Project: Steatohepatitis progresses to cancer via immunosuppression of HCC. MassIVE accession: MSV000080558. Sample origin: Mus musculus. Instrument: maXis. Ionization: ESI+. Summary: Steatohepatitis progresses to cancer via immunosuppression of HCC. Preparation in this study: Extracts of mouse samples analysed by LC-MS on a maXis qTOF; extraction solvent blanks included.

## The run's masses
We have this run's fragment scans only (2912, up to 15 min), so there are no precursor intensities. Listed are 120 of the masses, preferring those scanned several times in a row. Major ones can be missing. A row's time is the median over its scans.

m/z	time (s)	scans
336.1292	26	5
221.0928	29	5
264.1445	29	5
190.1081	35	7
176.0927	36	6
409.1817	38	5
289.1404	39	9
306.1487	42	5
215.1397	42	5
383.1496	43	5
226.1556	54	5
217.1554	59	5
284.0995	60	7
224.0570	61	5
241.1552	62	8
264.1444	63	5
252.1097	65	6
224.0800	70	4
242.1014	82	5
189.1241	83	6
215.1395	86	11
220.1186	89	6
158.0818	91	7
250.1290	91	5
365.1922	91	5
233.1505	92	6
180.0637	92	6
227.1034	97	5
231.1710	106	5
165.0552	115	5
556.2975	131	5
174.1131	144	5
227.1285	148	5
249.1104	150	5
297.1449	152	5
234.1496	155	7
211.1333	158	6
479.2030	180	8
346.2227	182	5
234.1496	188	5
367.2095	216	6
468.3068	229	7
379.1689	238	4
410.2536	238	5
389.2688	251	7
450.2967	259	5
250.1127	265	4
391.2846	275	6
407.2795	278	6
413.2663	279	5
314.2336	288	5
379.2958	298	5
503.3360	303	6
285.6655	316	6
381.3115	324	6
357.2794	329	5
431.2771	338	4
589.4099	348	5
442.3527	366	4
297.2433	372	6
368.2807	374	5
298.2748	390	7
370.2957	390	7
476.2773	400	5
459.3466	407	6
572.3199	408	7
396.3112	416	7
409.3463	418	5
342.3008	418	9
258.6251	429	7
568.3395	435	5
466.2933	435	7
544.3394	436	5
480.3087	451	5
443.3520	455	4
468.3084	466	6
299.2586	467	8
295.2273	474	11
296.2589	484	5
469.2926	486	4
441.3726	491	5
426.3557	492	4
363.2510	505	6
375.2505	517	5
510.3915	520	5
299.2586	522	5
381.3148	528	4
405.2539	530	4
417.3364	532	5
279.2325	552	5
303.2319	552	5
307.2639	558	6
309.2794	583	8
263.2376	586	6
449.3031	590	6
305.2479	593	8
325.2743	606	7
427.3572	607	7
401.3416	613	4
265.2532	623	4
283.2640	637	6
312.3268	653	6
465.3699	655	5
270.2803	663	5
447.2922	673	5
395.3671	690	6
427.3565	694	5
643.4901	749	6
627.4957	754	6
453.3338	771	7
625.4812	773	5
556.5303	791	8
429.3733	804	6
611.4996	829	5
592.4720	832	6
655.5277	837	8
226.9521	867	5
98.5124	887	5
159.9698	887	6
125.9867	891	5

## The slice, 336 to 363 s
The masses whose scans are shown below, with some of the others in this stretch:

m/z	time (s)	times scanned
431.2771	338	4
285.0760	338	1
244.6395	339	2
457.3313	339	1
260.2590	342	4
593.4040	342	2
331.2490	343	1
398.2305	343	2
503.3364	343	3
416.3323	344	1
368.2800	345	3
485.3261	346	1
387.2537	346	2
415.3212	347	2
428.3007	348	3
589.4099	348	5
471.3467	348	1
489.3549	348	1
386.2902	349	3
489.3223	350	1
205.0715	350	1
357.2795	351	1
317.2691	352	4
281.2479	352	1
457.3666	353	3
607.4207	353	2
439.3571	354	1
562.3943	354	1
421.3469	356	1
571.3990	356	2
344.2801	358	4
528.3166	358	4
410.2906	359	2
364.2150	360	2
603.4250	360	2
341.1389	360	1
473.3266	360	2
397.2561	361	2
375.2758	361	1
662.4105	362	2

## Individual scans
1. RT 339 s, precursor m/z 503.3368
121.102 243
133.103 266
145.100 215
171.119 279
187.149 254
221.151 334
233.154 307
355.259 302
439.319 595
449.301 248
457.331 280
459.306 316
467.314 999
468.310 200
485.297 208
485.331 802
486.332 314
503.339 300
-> The ion is C30H47O6+.

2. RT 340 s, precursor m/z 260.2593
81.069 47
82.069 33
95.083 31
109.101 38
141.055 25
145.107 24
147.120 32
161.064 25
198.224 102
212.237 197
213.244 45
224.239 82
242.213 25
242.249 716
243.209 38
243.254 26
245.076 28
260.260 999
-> The ion is C15H34NO2+. This scan alone may not settle the call. Confidence 0.93.
Peak assignments: 260.260 = C15H34NO2+ precursor | 242.249 = C15H32NO+ (loss of H2O) | 224.239 = C15H30N+ (loss of 2 H2O) | 212.237 = C14H30N+ (loss of CH4O2) | 109.101 = C8H13+ | 81.069 = C6H9+

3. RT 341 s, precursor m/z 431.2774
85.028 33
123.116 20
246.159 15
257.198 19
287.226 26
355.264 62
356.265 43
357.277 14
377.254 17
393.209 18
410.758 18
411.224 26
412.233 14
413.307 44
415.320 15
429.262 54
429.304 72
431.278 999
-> Best ion formula, uncertain: C24H40NaO5+. This scan alone may not settle the call.

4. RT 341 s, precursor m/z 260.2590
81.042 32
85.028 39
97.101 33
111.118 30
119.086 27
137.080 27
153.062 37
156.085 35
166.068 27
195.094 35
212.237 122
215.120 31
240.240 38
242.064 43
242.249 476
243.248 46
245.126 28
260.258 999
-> C15H34NO2+; most likely C15H33NO2 as [M+H]+. No structure assigned. Confidence 0.84.
Peak assignments: 260.258 = C15H34NO2+ precursor | 242.249 = C15H32NO+ (loss of H2O) | 212.237 = C14H30N+ (loss of CH4O2) | 97.101 = C7H13+

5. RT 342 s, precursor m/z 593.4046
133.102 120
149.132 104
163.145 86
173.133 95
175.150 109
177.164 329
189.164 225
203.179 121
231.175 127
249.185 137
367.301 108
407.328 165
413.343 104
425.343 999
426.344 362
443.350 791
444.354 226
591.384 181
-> C34H57O8+; most likely C34H56O8 as [M+H]+. No structure assigned. Confidence 0.85.
Peak assignments: 443.350 = C29H47O3+ (loss of C5H10O5) | 425.343 = C29H45O2+ (loss of C5H12O6) | 413.343 = C28H45O2+ (loss of C6H12O6) | 367.301 = C26H39O+ | 249.185 = C16H25O2+ | 231.175 = C16H23O+ | 203.179 = C15H23+ | 189.164 = C14H21+ | 177.164 = C13H21+ | 173.133 = C13H17+ | 149.132 = C11H17+ | 133.102 = C10H13+

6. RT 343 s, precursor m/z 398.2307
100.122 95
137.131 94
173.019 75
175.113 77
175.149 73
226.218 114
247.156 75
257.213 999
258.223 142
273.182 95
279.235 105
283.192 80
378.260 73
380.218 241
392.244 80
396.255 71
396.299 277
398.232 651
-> lysophosphatidylethanolamine; LPE 12:0; C17H36NO7P; [M+H]+.
Peak assignments: 398.232 = C17H37NO7P+ precursor | 380.218 = C17H35NO6P+ (loss of H2O) | 283.192 = C16H27O4+ | 257.213 = C15H29O3+ (loss of C2H8NO4P) | 226.218 = C14H28NO+ (loss of C3H9O6P) | 175.149 = C13H19+ | 175.113 = C12H15O+

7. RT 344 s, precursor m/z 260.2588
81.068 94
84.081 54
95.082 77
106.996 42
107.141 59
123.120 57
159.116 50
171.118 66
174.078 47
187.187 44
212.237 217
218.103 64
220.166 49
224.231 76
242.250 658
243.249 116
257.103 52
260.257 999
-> C15H34NO2+; most likely C15H33NO2 as [M+H]+. No structure assigned. Confidence 0.79.
Peak assignments: 260.257 = C15H34NO2+ precursor | 242.250 = C15H32NO+ (loss of H2O) | 212.237 = C14H30N+ (loss of CH4O2) | 84.081 = C5H10N+

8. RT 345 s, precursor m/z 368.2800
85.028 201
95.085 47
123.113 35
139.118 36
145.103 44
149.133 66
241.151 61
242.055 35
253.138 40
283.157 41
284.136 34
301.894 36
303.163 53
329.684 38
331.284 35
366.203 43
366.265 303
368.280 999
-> The ion is C21H38NO4+.

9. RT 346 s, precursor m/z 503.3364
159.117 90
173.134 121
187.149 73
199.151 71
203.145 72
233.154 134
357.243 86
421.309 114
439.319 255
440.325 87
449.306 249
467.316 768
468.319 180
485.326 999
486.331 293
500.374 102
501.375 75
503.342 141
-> C30H47O6+; most likely C30H46O6 as [M+H]+. No structure assigned. Confidence 0.87. Likely class: Prenol lipids.
Peak assignments: 503.342 = C30H47O6+ precursor | 485.326 = C30H45O5+ (loss of H2O) | 467.316 = C30H43O4+ (loss of 2 H2O) | 449.306 = C30H41O3+ (loss of 3 H2O) | 439.319 = C29H43O3+ (loss of CH2O2 + H2O) | 421.309 = C29H41O2+ | 357.243 = C23H33O3+ (loss of C7H14O3) | 233.154 = C15H21O2+ | 203.145 = C14H19O+ | 187.149 = C14H19+ | 159.117 = C12H15+

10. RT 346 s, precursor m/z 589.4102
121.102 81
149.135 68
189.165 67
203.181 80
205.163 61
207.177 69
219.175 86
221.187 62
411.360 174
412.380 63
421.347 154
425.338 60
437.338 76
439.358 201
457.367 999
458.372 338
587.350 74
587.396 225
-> C35H57O7+; most likely C35H56O7 as [M+H]+. No structure assigned. This scan alone may not settle the call. Confidence 0.78.
Peak assignments: 457.367 = C30H49O3+ (loss of C5H8O4) | 439.358 = C30H47O2+ (loss of C5H10O5) | 421.347 = C30H45O+ (loss of C5H12O6) | 411.360 = C29H47O+ (loss of C6H10O6) | 219.175 = C15H23O+ | 203.181 = C15H23+ | 189.165 = C14H21+ | 121.102 = C9H13+

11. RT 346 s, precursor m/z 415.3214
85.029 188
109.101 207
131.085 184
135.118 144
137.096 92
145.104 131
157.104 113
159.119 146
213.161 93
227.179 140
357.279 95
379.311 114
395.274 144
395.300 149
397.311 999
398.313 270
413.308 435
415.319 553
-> The ion is C27H43O3+. Confidence 0.99. Likely class: Steroids and steroid derivatives.
Peak assignments: 415.319 = C27H43O3+ precursor | 397.311 = C27H41O2+ (loss of H2O) | 357.279 = C24H37O2+ (loss of C3H6O) | 227.179 = C17H23+ (loss of C10H20O3) | 137.096 = C9H13O+ | 135.118 = C10H15+ | 131.085 = C10H11+ | 109.101 = C8H13+ | 85.029 = C4H5O2+

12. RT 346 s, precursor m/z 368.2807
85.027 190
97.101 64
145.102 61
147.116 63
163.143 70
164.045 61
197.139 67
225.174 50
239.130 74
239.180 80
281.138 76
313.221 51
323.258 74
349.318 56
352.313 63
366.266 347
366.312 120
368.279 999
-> Best ion formula, uncertain: C21H38NO4+.

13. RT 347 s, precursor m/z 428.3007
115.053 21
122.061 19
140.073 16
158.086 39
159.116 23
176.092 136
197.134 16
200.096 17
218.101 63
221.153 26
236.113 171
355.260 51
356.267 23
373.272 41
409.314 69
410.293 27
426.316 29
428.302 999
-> Best ion formula, uncertain: C23H42NO6+. Confidence 0.66.
Peak assignments: 428.302 = C23H42NO6+ precursor | 410.293 = C23H40NO5+ (loss of H2O) | 236.113 = C9H18NO6+ (loss of C14H24) | 221.153 = C14H21O2+ | 218.101 = C9H16NO5+ | 197.134 = C15H17+ | 176.092 = C7H14NO4+ | 122.061 = C7H8NO+

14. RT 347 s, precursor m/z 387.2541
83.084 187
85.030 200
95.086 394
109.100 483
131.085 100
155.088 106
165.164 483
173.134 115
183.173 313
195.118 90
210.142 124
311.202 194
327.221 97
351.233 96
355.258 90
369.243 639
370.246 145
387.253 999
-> Best ion formula, uncertain: C24H35O4+. Confidence 0.90.
Peak assignments: 387.253 = C24H35O4+ precursor | 369.243 = C24H33O3+ (loss of H2O) | 351.233 = C24H31O2+ (loss of 2 H2O) | 311.202 = C21H27O2+ (loss of C3H8O2) | 210.142 = C16H18+• | 195.118 = C15H15+ (loss of C9H20O4) | 183.173 = C12H23O+ | 165.164 = C12H21+ | 131.085 = C10H11+ | 109.100 = C8H13+ | 95.086 = C7H11+ | 85.030 = C4H5O2+
Chance of each structure for C24H34O4 [M+H]+: 12alpha-hydroxy-3-oxochola-4,6-dien-24-oate, CC(CCC(=O)O)C1CCC2C3C=CC4=CC(=O)CCC4(C)C3CC(O)C12C 13% | other 87%

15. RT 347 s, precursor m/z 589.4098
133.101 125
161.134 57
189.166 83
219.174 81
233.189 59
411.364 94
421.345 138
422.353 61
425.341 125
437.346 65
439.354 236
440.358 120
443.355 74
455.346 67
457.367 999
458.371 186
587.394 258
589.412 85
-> C35H57O7+; most likely C35H56O7 as [M+H]+. No structure assigned. This scan alone may not settle the call. Confidence 0.85.
Peak assignments: 589.412 = C35H57O7+ precursor | 457.367 = C30H49O3+ (loss of C5H8O4) | 443.355 = C29H47O3+ (loss of C6H10O4) | 437.346 = C23H49O7+ (loss of C12H8) | 425.341 = C29H45O2+ (loss of C6H12O5) | 421.345 = C30H45O+ (loss of C5H12O6) | 411.364 = C29H47O+ (loss of C6H10O6) | 233.189 = C16H25O+ | 219.174 = C15H23O+ | 133.101 = C10H13+

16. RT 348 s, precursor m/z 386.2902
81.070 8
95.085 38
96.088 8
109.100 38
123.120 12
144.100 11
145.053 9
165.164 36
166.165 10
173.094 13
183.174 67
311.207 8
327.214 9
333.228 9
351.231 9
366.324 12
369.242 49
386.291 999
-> Best ion formula, uncertain: C21H40NO5+. This scan alone may not settle the call. Confidence 0.85.
Peak assignments: 386.291 = C21H40NO5+ precursor | 183.174 = C12H23O+ | 165.164 = C12H21+ | 145.053 = C9H7NO+• | 109.100 = C8H13+ | 95.085 = C7H11+ | 81.070 = C6H9+
Chance of each structure for C21H36O5 [M+NH4]+: Carboprost, CCCCCC(C)(O)C=CC1C(O)CC(O)C1CC=CCCCC(=O)O 18% | other 82%

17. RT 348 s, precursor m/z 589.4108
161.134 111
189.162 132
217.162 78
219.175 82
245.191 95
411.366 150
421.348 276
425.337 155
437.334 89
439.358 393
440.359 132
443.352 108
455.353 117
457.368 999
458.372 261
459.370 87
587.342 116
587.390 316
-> C35H57O7+; most likely C35H56O7 as [M+H]+. No structure assigned. This scan alone may not settle the call. Confidence 0.85.
Peak assignments: 457.368 = C30H49O3+ (loss of C5H8O4) | 455.353 = C30H47O3+ (loss of C5H10O4) | 443.352 = C29H47O3+ (loss of C6H10O4) | 439.358 = C30H47O2+ (loss of C5H10O5) | 421.348 = C30H45O+ (loss of C5H12O6) | 245.191 = C17H25O+ | 219.175 = C15H23O+ | 161.134 = C12H17+

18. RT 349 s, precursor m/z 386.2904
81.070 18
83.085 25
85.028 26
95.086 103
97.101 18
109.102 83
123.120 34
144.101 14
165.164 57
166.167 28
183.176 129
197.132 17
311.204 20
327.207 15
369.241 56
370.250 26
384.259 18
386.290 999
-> Best ion formula, uncertain: C21H40NO5+. This scan alone may not settle the call. Confidence 0.85.
Peak assignments: 386.290 = C21H40NO5+ precursor | 197.132 = C15H17+ | 165.164 = C12H21+ | 144.101 = C7H14NO2+ | 109.102 = C8H13+ | 97.101 = C7H13+ | 95.086 = C7H11+ | 85.028 = C4H5O2+ | 83.085 = C6H11+ | 81.070 = C6H9+
Chance of each structure for C21H36O5 [M+NH4]+: Carboprost, CCCCCC(C)(O)C=CC1C(O)CC(O)C1CC=CCCCC(=O)O 18% | other 82%

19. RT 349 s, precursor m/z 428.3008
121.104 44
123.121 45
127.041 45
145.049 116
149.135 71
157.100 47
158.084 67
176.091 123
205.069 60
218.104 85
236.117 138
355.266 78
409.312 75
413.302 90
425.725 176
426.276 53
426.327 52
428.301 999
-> No annotation.

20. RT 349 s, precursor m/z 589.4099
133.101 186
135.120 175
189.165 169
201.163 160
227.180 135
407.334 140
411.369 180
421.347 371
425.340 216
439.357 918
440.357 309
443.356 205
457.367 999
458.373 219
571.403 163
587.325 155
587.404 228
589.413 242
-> C35H57O7+; most likely C35H56O7 as [M+H]+. No structure assigned. Confidence 0.92.
Peak assignments: 589.413 = C35H57O7+ precursor | 571.403 = C35H55O6+ (loss of H2O) | 457.367 = C30H49O3+ (loss of C5H8O4) | 439.357 = C30H47O2+ (loss of C5H10O5) | 425.340 = C29H45O2+ (loss of C6H12O5) | 421.347 = C30H45O+ (loss of C5H12O6) | 227.180 = C17H23+ | 201.163 = C15H21+ | 189.165 = C14H21+ | 133.101 = C10H13+

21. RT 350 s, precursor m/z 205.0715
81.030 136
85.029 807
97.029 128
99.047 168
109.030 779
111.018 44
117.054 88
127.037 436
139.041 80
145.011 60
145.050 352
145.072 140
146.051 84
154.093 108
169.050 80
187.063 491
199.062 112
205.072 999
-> Best ion formula, uncertain: C8H13O6+. This spectrum alone may not be enough to confirm it. Confidence 0.74.
Peak assignments: 205.072 = C8H13O6+ precursor | 169.050 = C8H9O4+ (loss of 2 H2O) | 145.050 = C6H9O4+ (loss of C2H4O2) | 117.054 = C5H9O3+ (loss of C3H4O3) | 109.030 = C6H5O2+ | 97.029 = C5H5O2+ (loss of C3H8O4) | 85.029 = C4H5O2+ (loss of C4H8O4)

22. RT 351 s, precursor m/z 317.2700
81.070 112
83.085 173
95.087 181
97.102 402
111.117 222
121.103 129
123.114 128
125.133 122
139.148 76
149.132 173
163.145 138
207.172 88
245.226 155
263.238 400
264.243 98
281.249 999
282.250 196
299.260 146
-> C18H37O4+; most likely C18H36O4 as [M+H]+. No structure assigned. Confidence 0.95. Likely class: Fatty Acyls.
Peak assignments: 299.260 = C18H35O3+ (loss of H2O) | 281.249 = C18H33O2+ (loss of 2 H2O) | 263.238 = C18H31O+ (loss of 3 H2O) | 245.226 = C18H29+ | 149.132 = C11H17+ | 139.148 = C10H19+ (loss of C8H18O4) | 125.133 = C9H17+ (loss of C9H20O4) | 111.117 = C8H15+ | 97.102 = C7H13+ | 83.085 = C6H11+ | 81.070 = C6H9+
Chance of each structure for C18H36O4 [M+H]+: 9,10-Dihydroxystearic acid, CCCCCCCCC(O)C(O)CCCCCCCC(=O)O 11% | 10,13-dihydroxyoctadecanoic acid, CCCCCC(O)CCC(O)CCCCCCCCC(=O)O 8% | 8,11-dihydroxyoctadecanoic acid, CCCCCCCC(O)CCC(O)CCCCCCC(=O)O 6% | 10,12-dihydroxyoctadecanoic acid, CCCCCCC(O)CC(O)CCCCCCCCC(=O)O 6% | 9,12-dihydroxy stearic acid, CCCCCCC(O)CCC(O)CCCCCCCC(=O)O 5% | other 64%

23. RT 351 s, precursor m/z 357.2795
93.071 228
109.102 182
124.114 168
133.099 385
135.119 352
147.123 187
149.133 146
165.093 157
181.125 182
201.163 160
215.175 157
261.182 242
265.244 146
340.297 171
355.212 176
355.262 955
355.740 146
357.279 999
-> Best ion formula, uncertain: C24H37O2+.

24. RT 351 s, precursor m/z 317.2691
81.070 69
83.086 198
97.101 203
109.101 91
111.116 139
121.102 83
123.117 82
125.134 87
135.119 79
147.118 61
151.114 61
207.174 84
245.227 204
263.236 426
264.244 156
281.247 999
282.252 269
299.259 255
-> C18H37O4+; most likely C18H36O4 as [M+H]+. No structure assigned. Confidence 0.99. Likely class: Fatty Acyls.
Peak assignments: 299.259 = C18H35O3+ (loss of H2O) | 281.247 = C18H33O2+ (loss of 2 H2O) | 263.236 = C18H31O+ (loss of 3 H2O) | 245.227 = C18H29+ | 147.118 = C11H15+ | 125.134 = C9H17+ (loss of C9H20O4) | 123.117 = C9H15+ | 121.102 = C9H13+ | 111.116 = C8H15+ | 109.101 = C8H13+ | 97.101 = C7H13+ | 83.086 = C6H11+ | 81.070 = C6H9+
Chance of each structure for C18H36O4 [M+H]+: 9,10-Dihydroxystearic acid, CCCCCCCCC(O)C(O)CCCCCCCC(=O)O 11% | 10,13-dihydroxyoctadecanoic acid, CCCCCC(O)CCC(O)CCCCCCCCC(=O)O 8% | 8,11-dihydroxyoctadecanoic acid, CCCCCCCC(O)CCC(O)CCCCCCC(=O)O 6% | 10,12-dihydroxyoctadecanoic acid, CCCCCCC(O)CC(O)CCCCCCCCC(=O)O 6% | 9,12-dihydroxy stearic acid, CCCCCCC(O)CCC(O)CCCCCCCC(=O)O 5% | other 64%

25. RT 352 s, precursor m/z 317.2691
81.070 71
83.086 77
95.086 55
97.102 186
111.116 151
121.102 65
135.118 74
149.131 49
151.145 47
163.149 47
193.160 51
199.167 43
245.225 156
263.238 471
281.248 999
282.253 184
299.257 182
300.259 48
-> C18H37O4+; most likely C18H36O4 as [M+H]+. No structure assigned. Confidence 0.99. Likely class: Fatty Acyls.
Peak assignments: 299.257 = C18H35O3+ (loss of H2O) | 281.248 = C18H33O2+ (loss of 2 H2O) | 263.238 = C18H31O+ (loss of 3 H2O) | 245.225 = C18H29+ | 163.149 = C12H19+ | 135.118 = C10H15+ | 121.102 = C9H13+ | 111.116 = C8H15+ | 97.102 = C7H13+ | 95.086 = C7H11+ | 83.086 = C6H11+ | 81.070 = C6H9+
Chance of each structure for C18H36O4 [M+H]+: 9,10-Dihydroxystearic acid, CCCCCCCCC(O)C(O)CCCCCCCC(=O)O 11% | 10,13-dihydroxyoctadecanoic acid, CCCCCC(O)CCC(O)CCCCCCCCC(=O)O 8% | 8,11-dihydroxyoctadecanoic acid, CCCCCCCC(O)CCC(O)CCCCCCC(=O)O 6% | 10,12-dihydroxyoctadecanoic acid, CCCCCCC(O)CC(O)CCCCCCCCC(=O)O 6% | 9,12-dihydroxy stearic acid, CCCCCCC(O)CCC(O)CCCCCCCC(=O)O 5% | other 64%

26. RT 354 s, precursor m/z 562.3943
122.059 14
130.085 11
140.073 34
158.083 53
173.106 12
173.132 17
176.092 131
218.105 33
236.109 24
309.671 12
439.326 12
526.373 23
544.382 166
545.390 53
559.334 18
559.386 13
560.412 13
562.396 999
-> Neutral losses: H2O to 544.382, 2 H2O to 526.373.

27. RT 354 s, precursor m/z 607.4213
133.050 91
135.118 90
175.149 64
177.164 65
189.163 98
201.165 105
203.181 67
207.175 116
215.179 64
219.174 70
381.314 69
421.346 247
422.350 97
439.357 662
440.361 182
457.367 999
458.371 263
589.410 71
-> C35H59O8+; most likely C35H58O8 as [M+H]+. No structure assigned. Confidence 0.93. Likely class: Prenol lipids.
Peak assignments: 589.410 = C35H57O7+ (loss of H2O) | 457.367 = C30H49O3+ (loss of C5H10O5) | 439.357 = C30H47O2+ (loss of C5H12O6) | 381.314 = C27H41O+ | 219.174 = C15H23O+ | 215.179 = C16H23+ | 207.175 = C14H23O+ | 203.181 = C15H23+ | 201.165 = C15H21+ | 189.163 = C14H21+ | 177.164 = C13H21+ | 175.149 = C13H19+ | 135.118 = C10H15+ | 133.050 = C5H9O4+

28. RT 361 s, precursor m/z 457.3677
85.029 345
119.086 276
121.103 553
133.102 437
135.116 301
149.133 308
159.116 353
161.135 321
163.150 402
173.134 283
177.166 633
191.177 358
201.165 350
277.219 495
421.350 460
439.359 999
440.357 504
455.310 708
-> The ion is C30H49O3+. Confidence 1.00.
Peak assignments: 439.359 = C30H47O2+ (loss of H2O) | 421.350 = C30H45O+ (loss of 2 H2O) | 201.165 = C15H21+ | 173.134 = C13H17+ | 159.116 = C12H15+ | 149.133 = C11H17+ | 135.116 = C10H15+ | 133.102 = C10H13+ | 119.086 = C9H11+ | 85.029 = C4H5O2+

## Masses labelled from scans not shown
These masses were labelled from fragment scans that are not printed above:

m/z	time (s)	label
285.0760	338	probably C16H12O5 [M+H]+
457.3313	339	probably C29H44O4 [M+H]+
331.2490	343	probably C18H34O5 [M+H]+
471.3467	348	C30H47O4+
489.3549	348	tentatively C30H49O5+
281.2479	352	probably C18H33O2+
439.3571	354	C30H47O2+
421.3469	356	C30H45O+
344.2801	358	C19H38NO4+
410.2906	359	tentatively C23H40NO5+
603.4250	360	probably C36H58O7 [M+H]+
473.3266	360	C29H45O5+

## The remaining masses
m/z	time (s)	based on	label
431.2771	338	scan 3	tentatively C24H40NaO5+
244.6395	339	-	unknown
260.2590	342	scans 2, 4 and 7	probably C15H33NO2 [M+H]+
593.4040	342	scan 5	probably C34H56O8 [M+H]+
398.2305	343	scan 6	LPE 12:0, C17H36NO7P [M+H]+
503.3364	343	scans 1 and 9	probably C30H46O6 [M+H]+
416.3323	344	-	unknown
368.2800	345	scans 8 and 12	probably C21H38NO4+
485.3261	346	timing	probably [M+H-H2O]+ of the molecule that gives 503.3364 (C30H46O6)
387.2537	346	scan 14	tentatively C24H35O4+
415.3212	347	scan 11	C27H43O3+
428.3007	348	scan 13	tentatively C23H42NO6+
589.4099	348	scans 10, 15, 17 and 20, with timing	probably [M+H-H2O]+ of the molecule that gives 607.4207 (C35H58O8)
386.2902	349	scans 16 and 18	tentatively C21H40NO5+
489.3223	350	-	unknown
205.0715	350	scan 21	tentatively C8H13O6+
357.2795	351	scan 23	tentatively C24H37O2+
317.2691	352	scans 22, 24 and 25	probably C18H36O4 [M+H]+
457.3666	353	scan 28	C30H49O3+
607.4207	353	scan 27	probably C35H58O8 [M+H]+
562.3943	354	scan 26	unknown
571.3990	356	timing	probably [M+H-2H2O]+ of the molecule that gives 607.4207 (C35H58O8)
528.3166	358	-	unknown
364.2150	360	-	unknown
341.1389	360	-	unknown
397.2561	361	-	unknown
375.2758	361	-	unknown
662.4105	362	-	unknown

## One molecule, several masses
- At 343 s, 2 masses probably come from one molecule, C30H46O6: 503.3364 [M+H]+ and 485.3261 [M+H-H2O]+.
- At 353 s, 3 masses probably come from one molecule, C35H58O8: 607.4207 [M+H]+, 589.4099 [M+H-H2O]+ and 571.3990 [M+H-2H2O]+.